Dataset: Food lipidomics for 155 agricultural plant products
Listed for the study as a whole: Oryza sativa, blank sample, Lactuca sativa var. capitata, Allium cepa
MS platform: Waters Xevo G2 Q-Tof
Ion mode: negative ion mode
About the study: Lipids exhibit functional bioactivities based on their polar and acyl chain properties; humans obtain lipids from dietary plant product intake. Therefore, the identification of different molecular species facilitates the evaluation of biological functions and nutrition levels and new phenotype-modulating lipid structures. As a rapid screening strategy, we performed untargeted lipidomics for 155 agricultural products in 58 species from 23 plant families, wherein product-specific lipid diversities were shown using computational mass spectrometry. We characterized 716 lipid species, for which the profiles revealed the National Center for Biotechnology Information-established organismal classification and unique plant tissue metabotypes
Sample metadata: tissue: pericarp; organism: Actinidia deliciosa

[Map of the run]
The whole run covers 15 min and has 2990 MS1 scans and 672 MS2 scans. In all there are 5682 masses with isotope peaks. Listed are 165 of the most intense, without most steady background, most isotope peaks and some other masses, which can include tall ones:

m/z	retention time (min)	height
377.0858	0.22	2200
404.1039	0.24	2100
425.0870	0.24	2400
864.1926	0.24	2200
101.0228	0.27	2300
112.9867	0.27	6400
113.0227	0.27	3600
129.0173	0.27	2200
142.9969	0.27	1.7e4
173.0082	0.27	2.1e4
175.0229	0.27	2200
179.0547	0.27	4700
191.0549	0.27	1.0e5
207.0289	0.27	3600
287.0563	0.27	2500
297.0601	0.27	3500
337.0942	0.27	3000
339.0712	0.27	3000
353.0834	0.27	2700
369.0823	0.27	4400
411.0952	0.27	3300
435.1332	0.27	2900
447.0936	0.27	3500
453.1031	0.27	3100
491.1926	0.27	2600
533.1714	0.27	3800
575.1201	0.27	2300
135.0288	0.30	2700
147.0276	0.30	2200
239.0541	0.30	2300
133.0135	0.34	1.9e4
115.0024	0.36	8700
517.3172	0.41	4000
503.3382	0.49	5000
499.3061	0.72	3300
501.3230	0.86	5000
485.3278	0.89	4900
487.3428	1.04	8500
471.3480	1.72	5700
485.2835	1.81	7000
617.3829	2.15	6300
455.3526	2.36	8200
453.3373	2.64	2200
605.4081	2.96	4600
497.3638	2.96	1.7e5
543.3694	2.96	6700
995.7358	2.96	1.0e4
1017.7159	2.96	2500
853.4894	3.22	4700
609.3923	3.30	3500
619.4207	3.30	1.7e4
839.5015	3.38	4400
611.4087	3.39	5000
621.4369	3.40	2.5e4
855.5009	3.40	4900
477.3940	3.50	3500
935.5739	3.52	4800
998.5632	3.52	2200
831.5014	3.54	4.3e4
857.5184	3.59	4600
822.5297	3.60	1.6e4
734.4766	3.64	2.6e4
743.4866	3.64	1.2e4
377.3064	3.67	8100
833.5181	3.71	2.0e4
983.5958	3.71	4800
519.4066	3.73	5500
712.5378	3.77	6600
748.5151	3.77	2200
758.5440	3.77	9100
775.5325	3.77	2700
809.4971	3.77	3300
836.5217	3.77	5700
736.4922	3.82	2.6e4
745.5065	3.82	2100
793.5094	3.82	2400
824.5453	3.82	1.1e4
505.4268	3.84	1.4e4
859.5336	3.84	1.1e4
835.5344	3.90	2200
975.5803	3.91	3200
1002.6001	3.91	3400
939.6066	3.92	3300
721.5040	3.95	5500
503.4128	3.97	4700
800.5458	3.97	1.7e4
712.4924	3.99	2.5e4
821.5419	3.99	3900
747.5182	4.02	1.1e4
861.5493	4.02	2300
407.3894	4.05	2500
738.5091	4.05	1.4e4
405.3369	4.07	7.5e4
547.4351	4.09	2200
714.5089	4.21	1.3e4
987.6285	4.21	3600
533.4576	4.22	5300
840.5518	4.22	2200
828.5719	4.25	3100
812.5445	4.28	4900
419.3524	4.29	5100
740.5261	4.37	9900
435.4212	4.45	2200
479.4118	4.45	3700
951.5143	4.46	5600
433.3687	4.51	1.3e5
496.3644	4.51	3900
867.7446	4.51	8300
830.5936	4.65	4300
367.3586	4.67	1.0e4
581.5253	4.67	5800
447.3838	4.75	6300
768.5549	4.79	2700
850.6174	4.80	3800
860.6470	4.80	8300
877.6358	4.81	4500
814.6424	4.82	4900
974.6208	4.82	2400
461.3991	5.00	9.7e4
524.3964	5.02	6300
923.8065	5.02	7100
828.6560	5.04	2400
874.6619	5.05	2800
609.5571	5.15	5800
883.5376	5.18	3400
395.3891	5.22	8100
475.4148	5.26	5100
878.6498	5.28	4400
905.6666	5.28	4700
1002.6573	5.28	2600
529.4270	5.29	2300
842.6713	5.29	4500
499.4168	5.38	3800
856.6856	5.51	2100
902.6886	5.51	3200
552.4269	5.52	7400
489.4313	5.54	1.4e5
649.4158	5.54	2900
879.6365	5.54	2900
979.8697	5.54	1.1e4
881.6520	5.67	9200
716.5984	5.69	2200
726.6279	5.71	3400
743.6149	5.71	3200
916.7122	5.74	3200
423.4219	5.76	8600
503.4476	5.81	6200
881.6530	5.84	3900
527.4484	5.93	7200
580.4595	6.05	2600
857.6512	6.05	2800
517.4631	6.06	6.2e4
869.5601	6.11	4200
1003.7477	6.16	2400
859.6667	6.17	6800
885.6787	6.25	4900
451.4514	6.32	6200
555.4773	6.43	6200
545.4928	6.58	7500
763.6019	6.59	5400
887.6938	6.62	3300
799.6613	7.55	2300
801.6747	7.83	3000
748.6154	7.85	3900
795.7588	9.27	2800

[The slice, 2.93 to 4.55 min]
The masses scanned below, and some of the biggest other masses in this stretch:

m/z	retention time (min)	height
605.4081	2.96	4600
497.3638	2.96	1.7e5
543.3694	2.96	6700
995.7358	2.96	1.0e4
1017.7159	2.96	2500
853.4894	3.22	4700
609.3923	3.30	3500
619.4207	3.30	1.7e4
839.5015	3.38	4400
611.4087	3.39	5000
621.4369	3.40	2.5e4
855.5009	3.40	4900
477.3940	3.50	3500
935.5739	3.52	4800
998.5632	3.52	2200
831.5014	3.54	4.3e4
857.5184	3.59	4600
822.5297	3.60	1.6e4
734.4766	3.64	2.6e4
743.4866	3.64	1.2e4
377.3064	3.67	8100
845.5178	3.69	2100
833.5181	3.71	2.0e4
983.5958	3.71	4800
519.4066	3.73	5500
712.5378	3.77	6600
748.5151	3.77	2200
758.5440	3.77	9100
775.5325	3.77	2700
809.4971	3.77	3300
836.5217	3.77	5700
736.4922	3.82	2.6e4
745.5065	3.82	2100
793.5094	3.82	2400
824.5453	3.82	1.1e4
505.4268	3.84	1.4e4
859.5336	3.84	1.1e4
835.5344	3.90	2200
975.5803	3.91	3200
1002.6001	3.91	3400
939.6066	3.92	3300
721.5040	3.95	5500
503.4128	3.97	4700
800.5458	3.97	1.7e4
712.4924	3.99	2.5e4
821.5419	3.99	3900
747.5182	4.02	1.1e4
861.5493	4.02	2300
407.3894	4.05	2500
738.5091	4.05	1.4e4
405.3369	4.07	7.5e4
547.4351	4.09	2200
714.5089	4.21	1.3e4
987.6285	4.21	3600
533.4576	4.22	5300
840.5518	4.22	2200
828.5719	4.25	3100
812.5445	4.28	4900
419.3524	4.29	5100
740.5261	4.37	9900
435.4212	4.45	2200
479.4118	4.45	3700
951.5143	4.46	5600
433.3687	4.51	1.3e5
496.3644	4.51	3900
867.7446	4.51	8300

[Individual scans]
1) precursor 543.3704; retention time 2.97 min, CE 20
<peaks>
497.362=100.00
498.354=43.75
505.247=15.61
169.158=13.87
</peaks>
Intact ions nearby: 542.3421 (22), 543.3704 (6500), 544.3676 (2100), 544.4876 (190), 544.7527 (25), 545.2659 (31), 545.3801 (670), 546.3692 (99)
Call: Tentative composition C33H51O6-.
Assigned peaks:
  497.362 = C32H49O4- (loss of CH2O2)
  169.158 = C11H21O-

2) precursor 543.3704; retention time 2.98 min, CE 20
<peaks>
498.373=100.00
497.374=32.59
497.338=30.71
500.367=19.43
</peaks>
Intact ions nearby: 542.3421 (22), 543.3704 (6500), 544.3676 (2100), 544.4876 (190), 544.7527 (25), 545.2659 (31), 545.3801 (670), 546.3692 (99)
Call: Tentative composition C33H51O6-. This ion alone may not settle the call.

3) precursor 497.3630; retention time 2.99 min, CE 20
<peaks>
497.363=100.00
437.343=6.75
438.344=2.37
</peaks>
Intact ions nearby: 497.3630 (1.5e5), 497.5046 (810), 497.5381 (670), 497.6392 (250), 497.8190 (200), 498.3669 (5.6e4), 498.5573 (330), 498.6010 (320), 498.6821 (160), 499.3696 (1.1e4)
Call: Elutes with scan 1, and the two masses fit one molecule, C32H50O4, as [M+HCOO]- there and [M-H]- here. That would make the ion C32H49O4-.
Assigned peaks:
  497.363 = C32H49O4- precursor
  437.343 = C30H45O2- (loss of C2H4O2)

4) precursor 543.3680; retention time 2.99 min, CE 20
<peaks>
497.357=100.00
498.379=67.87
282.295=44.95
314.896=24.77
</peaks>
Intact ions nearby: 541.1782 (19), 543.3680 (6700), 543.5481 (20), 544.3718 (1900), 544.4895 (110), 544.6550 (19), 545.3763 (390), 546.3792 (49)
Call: Tentative composition C33H51O6-. This ion alone may not settle the call.
Assigned peaks:
  497.357 = C32H49O4- (loss of CH2O2)

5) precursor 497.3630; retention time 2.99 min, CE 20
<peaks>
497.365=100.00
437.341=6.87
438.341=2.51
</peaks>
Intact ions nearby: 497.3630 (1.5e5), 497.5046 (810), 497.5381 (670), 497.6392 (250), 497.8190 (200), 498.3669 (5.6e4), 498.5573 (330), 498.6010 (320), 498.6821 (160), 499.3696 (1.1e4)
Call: Appears at about the same time as scan 1, and the two masses fit one molecule, C32H50O4, as [M+HCOO]- there and [M-H]- here. So this ion is probably C32H49O4-.
Assigned peaks:
  497.365 = C32H49O4- precursor
  437.341 = C30H45O2- (loss of C2H4O2)

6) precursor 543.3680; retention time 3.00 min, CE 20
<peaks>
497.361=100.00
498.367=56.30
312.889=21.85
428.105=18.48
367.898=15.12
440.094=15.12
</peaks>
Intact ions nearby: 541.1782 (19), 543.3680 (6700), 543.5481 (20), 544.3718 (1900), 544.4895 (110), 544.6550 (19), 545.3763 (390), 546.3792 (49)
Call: Tentative composition C33H51O6-.
Assigned peaks:
  497.361 = C32H49O4- (loss of CH2O2)

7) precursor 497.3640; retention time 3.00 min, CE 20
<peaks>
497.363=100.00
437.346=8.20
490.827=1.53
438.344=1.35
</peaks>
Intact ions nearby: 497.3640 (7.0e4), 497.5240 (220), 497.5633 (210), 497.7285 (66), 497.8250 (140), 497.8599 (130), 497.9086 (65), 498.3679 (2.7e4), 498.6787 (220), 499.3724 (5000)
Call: Comes out with scan 1, and the two masses fit one molecule, C32H50O4, as [M+HCOO]- there and [M-H]- here. That would make the ion C32H49O4-.
Assigned peaks:
  497.363 = C32H49O4- precursor
  437.346 = C30H45O2- (loss of C2H4O2)

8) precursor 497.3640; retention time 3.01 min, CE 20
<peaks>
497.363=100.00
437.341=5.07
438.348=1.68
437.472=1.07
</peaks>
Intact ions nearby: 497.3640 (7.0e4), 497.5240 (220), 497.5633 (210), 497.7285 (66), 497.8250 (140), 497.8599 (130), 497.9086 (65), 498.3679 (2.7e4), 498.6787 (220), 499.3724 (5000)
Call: Comes out with scan 1, and together they fit one molecule, C32H50O4, as [M+HCOO]- there and [M-H]- here. So this ion is probably C32H49O4-.
Assigned peaks:
  497.363 = C32H49O4- precursor
  437.341 = C30H45O2- (loss of C2H4O2)

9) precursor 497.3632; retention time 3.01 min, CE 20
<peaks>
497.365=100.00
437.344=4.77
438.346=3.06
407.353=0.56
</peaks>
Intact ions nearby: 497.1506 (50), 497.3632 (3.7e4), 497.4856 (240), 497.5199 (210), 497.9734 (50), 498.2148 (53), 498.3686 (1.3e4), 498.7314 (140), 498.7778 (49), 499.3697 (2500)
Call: Elutes with scan 1, and together they fit one molecule, C32H50O4, as [M+HCOO]- there and [M-H]- here. So this ion is probably C32H49O4-.
Assigned peaks:
  497.365 = C32H49O4- precursor
  437.344 = C30H45O2- (loss of C2H4O2)

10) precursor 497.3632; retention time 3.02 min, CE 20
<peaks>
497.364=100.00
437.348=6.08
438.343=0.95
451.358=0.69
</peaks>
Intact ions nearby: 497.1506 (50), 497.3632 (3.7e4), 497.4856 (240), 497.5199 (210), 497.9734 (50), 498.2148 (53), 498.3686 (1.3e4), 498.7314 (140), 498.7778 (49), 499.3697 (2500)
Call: Appears at about the same time as scan 1, and the two masses fit one molecule, C32H50O4, as [M+HCOO]- there and [M-H]- here. That would make the ion C32H49O4-.

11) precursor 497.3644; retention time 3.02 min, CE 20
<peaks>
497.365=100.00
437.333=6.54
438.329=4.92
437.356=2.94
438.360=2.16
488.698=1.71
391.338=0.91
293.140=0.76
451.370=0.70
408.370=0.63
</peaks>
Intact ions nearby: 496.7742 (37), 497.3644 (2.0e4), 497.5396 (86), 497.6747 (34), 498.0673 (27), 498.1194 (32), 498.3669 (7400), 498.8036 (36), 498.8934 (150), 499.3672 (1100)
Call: Elutes with scan 1, and together they fit one molecule, C32H50O4, as [M+HCOO]- there and [M-H]- here. That would make the ion C32H49O4-.

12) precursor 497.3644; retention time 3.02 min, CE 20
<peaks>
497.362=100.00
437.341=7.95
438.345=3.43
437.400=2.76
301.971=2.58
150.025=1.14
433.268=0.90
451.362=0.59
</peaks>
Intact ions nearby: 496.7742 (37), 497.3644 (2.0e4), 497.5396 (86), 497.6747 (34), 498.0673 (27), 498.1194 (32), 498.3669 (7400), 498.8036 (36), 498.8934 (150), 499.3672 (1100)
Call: Appears at about the same time as scan 1, and together they fit one molecule, C32H50O4, as [M+HCOO]- there and [M-H]- here. So this ion is probably C32H49O4-.
Assigned peaks:
  497.362 = C32H49O4- precursor
  451.362 = C31H47O2- (loss of CH2O2)
  437.341 = C30H45O2- (loss of C2H4O2)

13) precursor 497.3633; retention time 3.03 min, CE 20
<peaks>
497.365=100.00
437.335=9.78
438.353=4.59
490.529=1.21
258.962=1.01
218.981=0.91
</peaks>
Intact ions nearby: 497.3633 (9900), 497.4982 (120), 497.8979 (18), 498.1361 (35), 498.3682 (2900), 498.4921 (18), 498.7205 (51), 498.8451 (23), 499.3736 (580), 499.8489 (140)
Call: Comes out with scan 1, and the two masses fit one molecule, C32H50O4, as [M+HCOO]- there and [M-H]- here. The ion is then C32H49O4-.

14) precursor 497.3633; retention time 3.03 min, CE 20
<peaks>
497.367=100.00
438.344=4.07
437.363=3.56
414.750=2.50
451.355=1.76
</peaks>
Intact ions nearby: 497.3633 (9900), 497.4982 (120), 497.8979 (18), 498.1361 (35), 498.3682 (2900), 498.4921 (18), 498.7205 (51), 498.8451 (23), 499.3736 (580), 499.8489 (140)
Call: Appears at about the same time as scan 1, and the two masses fit one molecule, C32H50O4, as [M+HCOO]- there and [M-H]- here. The ion is then C32H49O4-.

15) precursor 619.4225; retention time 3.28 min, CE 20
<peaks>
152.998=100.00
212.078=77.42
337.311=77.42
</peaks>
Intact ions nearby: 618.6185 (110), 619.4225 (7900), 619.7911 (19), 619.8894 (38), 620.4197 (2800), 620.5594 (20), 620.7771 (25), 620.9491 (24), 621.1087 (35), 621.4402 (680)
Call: Tentative composition C36H59O8-. This scan alone may not settle the call.

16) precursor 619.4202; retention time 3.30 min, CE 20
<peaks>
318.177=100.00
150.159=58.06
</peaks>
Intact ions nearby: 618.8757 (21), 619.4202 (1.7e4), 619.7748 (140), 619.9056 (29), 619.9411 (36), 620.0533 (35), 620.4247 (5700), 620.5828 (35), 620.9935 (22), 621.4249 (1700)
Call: Tentative composition C36H59O8-. This scan alone may not settle the call. Much of the strong signal is not assigned to this ion.

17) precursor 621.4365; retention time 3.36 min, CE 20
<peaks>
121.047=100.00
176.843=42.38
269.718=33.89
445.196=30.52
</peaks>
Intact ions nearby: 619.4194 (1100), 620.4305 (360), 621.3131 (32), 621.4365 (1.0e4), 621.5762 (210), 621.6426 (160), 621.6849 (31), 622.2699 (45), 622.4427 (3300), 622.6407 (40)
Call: Tentative composition C36H61O8-. This scan alone may not settle the call. Much of the strong signal is not assigned to this ion.

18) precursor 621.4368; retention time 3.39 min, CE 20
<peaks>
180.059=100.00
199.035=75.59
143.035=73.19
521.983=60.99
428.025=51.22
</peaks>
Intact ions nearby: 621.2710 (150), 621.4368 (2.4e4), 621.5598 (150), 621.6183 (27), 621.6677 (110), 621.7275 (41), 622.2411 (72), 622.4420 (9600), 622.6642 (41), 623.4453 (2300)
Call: Tentative composition C36H61O8-. This scan alone may not settle the call.

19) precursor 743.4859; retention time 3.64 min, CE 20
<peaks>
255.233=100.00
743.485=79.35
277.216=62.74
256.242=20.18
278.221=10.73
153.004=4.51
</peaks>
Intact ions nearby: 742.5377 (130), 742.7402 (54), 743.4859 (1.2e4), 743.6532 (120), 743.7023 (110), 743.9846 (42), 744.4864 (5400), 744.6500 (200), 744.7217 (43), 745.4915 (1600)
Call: Ion C40H72O10P-, likely [M-H]- of C40H73O10P; structure open. Likely class: Glycerophospholipids.
Assigned peaks:
  743.485 = C40H72O10P- precursor
  277.216 = C18H29O2-
  255.233 = C16H31O2-

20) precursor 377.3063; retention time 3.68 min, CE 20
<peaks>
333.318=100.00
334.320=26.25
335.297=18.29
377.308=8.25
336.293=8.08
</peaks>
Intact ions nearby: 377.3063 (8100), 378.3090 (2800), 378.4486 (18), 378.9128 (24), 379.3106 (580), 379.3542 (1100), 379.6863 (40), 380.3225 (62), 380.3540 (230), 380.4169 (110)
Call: Ion C24H41O3-, likely [M-H]- of C24H42O3; structure open. Likely class: Pyrans.
Structure candidates for C24H42O3 [M-H]-, most likely first:
  4-hydroxy-6-nonadecylpyran-2-one, CCCCCCCCCCCCCCCCCCCc1cc(O)cc(=O)o1: 0.44
  something else: 0.56
Assigned peaks:
  377.308 = C24H41O3- precursor
  335.297 = C22H39O2- (loss of C2H2O)
  333.318 = C23H41O- (loss of CO2)

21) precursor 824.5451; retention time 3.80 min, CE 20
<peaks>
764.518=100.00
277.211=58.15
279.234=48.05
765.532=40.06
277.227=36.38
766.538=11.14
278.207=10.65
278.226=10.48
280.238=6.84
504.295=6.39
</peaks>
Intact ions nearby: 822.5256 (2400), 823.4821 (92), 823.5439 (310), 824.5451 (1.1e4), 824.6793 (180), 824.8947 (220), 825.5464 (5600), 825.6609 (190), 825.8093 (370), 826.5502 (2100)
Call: Ion C45H79NO10P-, likely [M+HCOO]- of C44H78NO8P; structure open. Likely class: Glycerophospholipids.
Assigned peaks:
  764.518 = C43H75NO8P- (loss of C2H4O2)
  279.234 = C18H31O2-

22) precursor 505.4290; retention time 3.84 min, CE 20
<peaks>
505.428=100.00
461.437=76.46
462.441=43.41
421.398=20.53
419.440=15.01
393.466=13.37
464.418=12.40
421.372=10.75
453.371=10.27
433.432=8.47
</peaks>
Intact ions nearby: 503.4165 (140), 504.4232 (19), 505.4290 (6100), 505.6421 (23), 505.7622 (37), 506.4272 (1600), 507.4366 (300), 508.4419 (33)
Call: Tentative composition C32H57O4-. This scan alone may not settle the call.
Assigned peaks:
  505.428 = C32H57O4- precursor
  461.437 = C31H57O2- (loss of CO2)
  453.371 = C31H49O2-
  421.372 = C27H49O3- (loss of C5H8O)

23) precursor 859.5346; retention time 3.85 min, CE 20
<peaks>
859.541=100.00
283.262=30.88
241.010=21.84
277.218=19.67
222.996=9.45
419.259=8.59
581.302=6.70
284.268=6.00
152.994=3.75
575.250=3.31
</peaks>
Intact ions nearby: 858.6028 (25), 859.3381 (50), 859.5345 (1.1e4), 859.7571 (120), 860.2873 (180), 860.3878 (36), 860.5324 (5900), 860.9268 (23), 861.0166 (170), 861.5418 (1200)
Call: phosphatidylinositol; PI 18:0_18:3; C45H81O13P; [M-H]-.
Assigned peaks:
  859.541 = C45H80O13P- precursor
  283.262 = C18H35O2-
  277.218 = C18H29O2-
  241.010 = C6H10O8P-

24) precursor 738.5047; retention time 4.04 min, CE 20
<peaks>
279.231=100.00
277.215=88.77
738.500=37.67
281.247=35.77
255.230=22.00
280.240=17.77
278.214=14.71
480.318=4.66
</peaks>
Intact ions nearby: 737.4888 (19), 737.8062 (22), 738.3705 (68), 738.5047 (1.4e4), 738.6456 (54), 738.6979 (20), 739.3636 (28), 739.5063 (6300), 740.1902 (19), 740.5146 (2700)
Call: Lipid: PE 36:4 (C41H74NO8P, [M-H]-).
Assigned peaks:
  738.500 = C41H73NO8P- precursor
  480.318 = C27H47NO4P-
  281.247 = C18H33O2-
  279.231 = C18H31O2-
  278.214 = C17H28NO2-
  277.215 = C18H29O2-
  255.230 = C16H31O2-

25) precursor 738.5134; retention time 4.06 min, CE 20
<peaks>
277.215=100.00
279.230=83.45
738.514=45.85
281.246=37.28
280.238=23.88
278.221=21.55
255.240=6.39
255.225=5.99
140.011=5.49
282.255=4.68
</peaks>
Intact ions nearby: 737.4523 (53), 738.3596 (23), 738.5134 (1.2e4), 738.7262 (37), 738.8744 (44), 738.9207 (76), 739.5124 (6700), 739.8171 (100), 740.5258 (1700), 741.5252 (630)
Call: Ion C41H73NO8P-, likely [M-H]- of C41H74NO8P; structure open. Likely class: Glycerophospholipids.
Assigned peaks:
  738.514 = C41H73NO8P- precursor
  281.246 = C18H33O2-
  279.230 = C18H31O2-
  277.215 = C18H29O2-
  140.011 = C2H7NO4P-

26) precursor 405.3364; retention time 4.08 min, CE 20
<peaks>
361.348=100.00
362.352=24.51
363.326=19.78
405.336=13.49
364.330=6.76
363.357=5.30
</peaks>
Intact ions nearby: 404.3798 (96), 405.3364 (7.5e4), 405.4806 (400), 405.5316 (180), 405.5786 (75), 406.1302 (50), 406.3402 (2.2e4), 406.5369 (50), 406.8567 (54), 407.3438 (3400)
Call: Ion C26H45O3-, likely [M-H]- of C26H46O3; structure open.
Structure candidates for C26H46O3 [M-H]-, most likely first:
  CCCCCCCCCCCCCCCCCCCCCc1cc(O)cc(=O)o1 (in silico): 0.12
  something else: 0.88
Assigned peaks:
  405.336 = C26H45O3- precursor
  363.326 = C24H43O2- (loss of C2H2O)
  361.348 = C25H45O- (loss of CO2)

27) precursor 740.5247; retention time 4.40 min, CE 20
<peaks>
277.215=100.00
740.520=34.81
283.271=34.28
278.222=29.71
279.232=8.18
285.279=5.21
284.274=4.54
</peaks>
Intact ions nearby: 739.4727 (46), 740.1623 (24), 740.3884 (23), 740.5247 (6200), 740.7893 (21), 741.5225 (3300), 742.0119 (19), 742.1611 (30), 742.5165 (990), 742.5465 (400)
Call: Ion C41H75NO8P-, likely [M-H]- of C41H76NO8P; structure open. Likely class: Glycerophospholipids.
Assigned peaks:
  740.520 = C41H75NO8P- precursor
  285.279 = C18H37O2-
  279.232 = C18H31O2-
  277.215 = C18H29O2-

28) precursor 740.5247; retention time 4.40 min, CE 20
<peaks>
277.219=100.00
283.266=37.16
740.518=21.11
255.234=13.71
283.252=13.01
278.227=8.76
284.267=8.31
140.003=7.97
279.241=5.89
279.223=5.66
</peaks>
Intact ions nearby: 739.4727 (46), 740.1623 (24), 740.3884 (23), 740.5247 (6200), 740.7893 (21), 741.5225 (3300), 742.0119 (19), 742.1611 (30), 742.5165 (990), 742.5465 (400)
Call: Ion C41H75NO8P-, likely [M-H]- of C41H76NO8P; structure open. Likely class: Glycerophospholipids.
Assigned peaks:
  740.518 = C41H75NO8P- precursor
  283.266 = C18H35O2-
  277.219 = C18H29O2-
  255.234 = C16H31O2-

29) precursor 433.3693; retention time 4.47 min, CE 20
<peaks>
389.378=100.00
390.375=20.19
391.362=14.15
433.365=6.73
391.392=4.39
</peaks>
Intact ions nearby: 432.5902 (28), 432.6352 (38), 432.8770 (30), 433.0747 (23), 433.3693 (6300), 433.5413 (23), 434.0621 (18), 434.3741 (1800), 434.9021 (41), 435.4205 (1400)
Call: Ion C28H49O3-, likely [M-H]- of C28H50O3; structure open. Likely class: Pyrans.
Structure candidates for C28H50O3 [M-H]-, most likely first:
  4-hydroxy-6-tricosylpyran-2-one, CCCCCCCCCCCCCCCCCCCCCCCc1cc(O)cc(=O)o1: 0.46
  something else: 0.54
Assigned peaks:
  433.365 = C28H49O3- precursor
  389.378 = C27H49O- (loss of CO2)

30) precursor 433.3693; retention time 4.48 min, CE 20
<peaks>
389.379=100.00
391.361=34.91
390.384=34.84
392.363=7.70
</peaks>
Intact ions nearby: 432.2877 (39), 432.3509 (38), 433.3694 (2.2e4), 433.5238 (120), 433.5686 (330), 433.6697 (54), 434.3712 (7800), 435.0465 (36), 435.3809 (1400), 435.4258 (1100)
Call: Ion C28H49O3-, likely [M-H]- of C28H50O3; structure open. Likely class: Pyrans.
Structure candidates for C28H50O3 [M-H]-, most likely first:
  4-hydroxy-6-tricosylpyran-2-one, CCCCCCCCCCCCCCCCCCCCCCCc1cc(O)cc(=O)o1: 0.46
  something else: 0.54
Assigned peaks:
  391.361 = C26H47O2- (loss of C2H2O)
  389.379 = C27H49O- (loss of CO2)

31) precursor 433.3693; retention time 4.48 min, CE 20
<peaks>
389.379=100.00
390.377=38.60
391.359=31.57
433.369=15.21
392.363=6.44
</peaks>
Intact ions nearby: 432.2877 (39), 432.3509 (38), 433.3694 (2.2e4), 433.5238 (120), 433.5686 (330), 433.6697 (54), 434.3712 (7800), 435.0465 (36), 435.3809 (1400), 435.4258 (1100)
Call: Ion C28H49O3-, likely [M-H]- of C28H50O3; structure open. Likely class: Pyrans.
Structure candidates for C28H50O3 [M-H]-, most likely first:
  4-hydroxy-6-tricosylpyran-2-one, CCCCCCCCCCCCCCCCCCCCCCCc1cc(O)cc(=O)o1: 0.46
  something else: 0.54
Assigned peaks:
  433.369 = C28H49O3- precursor
  391.359 = C26H47O2- (loss of C2H2O)
  389.379 = C27H49O- (loss of CO2)

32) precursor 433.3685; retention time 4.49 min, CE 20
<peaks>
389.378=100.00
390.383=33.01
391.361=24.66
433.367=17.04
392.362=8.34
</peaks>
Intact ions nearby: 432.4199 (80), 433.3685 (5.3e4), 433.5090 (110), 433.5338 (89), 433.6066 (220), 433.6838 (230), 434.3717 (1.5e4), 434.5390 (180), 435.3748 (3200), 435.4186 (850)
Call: Ion C28H49O3-, likely [M-H]- of C28H50O3; structure open. Likely class: Pyrans.
Structure candidates for C28H50O3 [M-H]-, most likely first:
  4-hydroxy-6-tricosylpyran-2-one, CCCCCCCCCCCCCCCCCCCCCCCc1cc(O)cc(=O)o1: 0.46
  something else: 0.54
Assigned peaks:
  433.367 = C28H49O3- precursor
  391.361 = C26H47O2- (loss of C2H2O)
  389.378 = C27H49O- (loss of CO2)

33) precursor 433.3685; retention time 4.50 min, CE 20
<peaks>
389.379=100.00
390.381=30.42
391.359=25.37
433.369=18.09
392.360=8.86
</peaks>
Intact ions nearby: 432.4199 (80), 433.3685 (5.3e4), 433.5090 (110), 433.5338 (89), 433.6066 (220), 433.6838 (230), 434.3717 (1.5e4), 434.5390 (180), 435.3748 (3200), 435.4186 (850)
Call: Ion C28H49O3-, likely [M-H]- of C28H50O3; structure open. Likely class: Pyrans.
Structure candidates for C28H50O3 [M-H]-, most likely first:
  4-hydroxy-6-tricosylpyran-2-one, CCCCCCCCCCCCCCCCCCCCCCCc1cc(O)cc(=O)o1: 0.46
  something else: 0.54
Assigned peaks:
  433.369 = C28H49O3- precursor
  391.359 = C26H47O2- (loss of C2H2O)
  389.379 = C27H49O- (loss of CO2)

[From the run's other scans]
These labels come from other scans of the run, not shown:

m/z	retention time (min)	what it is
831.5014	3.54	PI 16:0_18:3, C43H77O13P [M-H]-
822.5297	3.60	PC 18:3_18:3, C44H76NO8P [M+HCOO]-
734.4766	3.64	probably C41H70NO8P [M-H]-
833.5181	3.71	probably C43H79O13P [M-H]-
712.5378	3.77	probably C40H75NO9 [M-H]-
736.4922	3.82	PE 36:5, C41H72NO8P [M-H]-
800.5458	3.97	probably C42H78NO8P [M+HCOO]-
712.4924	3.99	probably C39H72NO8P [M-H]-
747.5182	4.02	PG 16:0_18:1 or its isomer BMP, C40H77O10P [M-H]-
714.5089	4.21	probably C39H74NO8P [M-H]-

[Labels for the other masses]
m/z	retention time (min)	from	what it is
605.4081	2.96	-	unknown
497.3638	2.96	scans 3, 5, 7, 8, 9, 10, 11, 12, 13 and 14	tentatively C32H49O4-, which with 543.3694, 995.7358 and 1017.7159 fits [M-H]- of C32H50O4
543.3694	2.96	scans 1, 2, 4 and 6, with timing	probably [M+HCOO]- of the molecule that gives 497.3638 (tentatively C32H50O4)
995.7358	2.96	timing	probably [2M-H]- of the molecule that gives 497.3638 (tentatively C32H50O4)
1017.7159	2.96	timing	probably [2M+Na-2H]- of the molecule that gives 497.3638 (tentatively C32H50O4)
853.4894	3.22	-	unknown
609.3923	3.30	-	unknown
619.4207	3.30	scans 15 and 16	tentatively C36H59O8-
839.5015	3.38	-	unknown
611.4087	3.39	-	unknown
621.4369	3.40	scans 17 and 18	tentatively C36H61O8- (the spectrum may be mixed)
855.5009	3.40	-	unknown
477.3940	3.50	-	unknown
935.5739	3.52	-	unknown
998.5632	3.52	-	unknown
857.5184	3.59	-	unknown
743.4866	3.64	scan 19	probably C40H73O10P [M-H]-
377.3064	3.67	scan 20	probably C24H42O3 [M-H]-
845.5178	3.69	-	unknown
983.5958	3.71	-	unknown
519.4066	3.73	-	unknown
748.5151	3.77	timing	probably [M+Cl]- of the molecule that gives 712.5378 (C40H75NO9)
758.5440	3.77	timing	probably [M+HCOO]- of the molecule that gives 712.5378 (C40H75NO9)
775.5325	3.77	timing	probably [M+NO3]- of the molecule that gives 712.5378 (C40H75NO9)
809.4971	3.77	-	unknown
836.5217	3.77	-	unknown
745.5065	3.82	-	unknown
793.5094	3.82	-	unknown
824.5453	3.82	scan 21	probably C44H78NO8P [M+HCOO]-
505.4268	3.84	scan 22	tentatively C32H57O4-
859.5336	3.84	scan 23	PI 18:0_18:3, C45H81O13P [M-H]-
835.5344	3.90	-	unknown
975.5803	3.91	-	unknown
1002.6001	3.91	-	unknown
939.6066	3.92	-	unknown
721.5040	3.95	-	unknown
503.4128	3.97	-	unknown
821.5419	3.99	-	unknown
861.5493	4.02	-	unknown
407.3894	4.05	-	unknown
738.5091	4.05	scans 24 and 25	PE 36:4, C41H74NO8P [M-H]-
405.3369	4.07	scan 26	probably C26H46O3 [M-H]-
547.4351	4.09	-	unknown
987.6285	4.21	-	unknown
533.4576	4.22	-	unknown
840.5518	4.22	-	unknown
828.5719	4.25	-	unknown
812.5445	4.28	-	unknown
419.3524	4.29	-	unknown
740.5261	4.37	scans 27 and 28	probably C41H76NO8P [M-H]-
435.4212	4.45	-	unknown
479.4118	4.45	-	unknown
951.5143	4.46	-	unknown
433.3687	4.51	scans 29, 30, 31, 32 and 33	probably C28H50O3 [M-H]-
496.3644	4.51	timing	probably [M+NO3]- of the molecule that gives 433.3687 (C28H50O3)
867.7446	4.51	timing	probably [2M-H]- of the molecule that gives 433.3687 (C28H50O3)

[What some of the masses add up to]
- At 2.96 min, 4 masses probably come from one molecule, C32H50O4: 497.3638 [M-H]-, 543.3694 [M+HCOO]-, 995.7358 [2M-H]- and 1017.7159 [2M+Na-2H]-.
- At 3.77 min, 4 masses probably come from one molecule, C40H75NO9: 712.5378 [M-H]-, 758.5440 [M+HCOO]-, 748.5151 [M+Cl]- and 775.5325 [M+NO3]-.
- At 4.51 min, 3 masses probably come from one molecule, C28H50O3: 433.3687 [M-H]-, 496.3644 [M+NO3]- and 867.7446 [2M-H]-.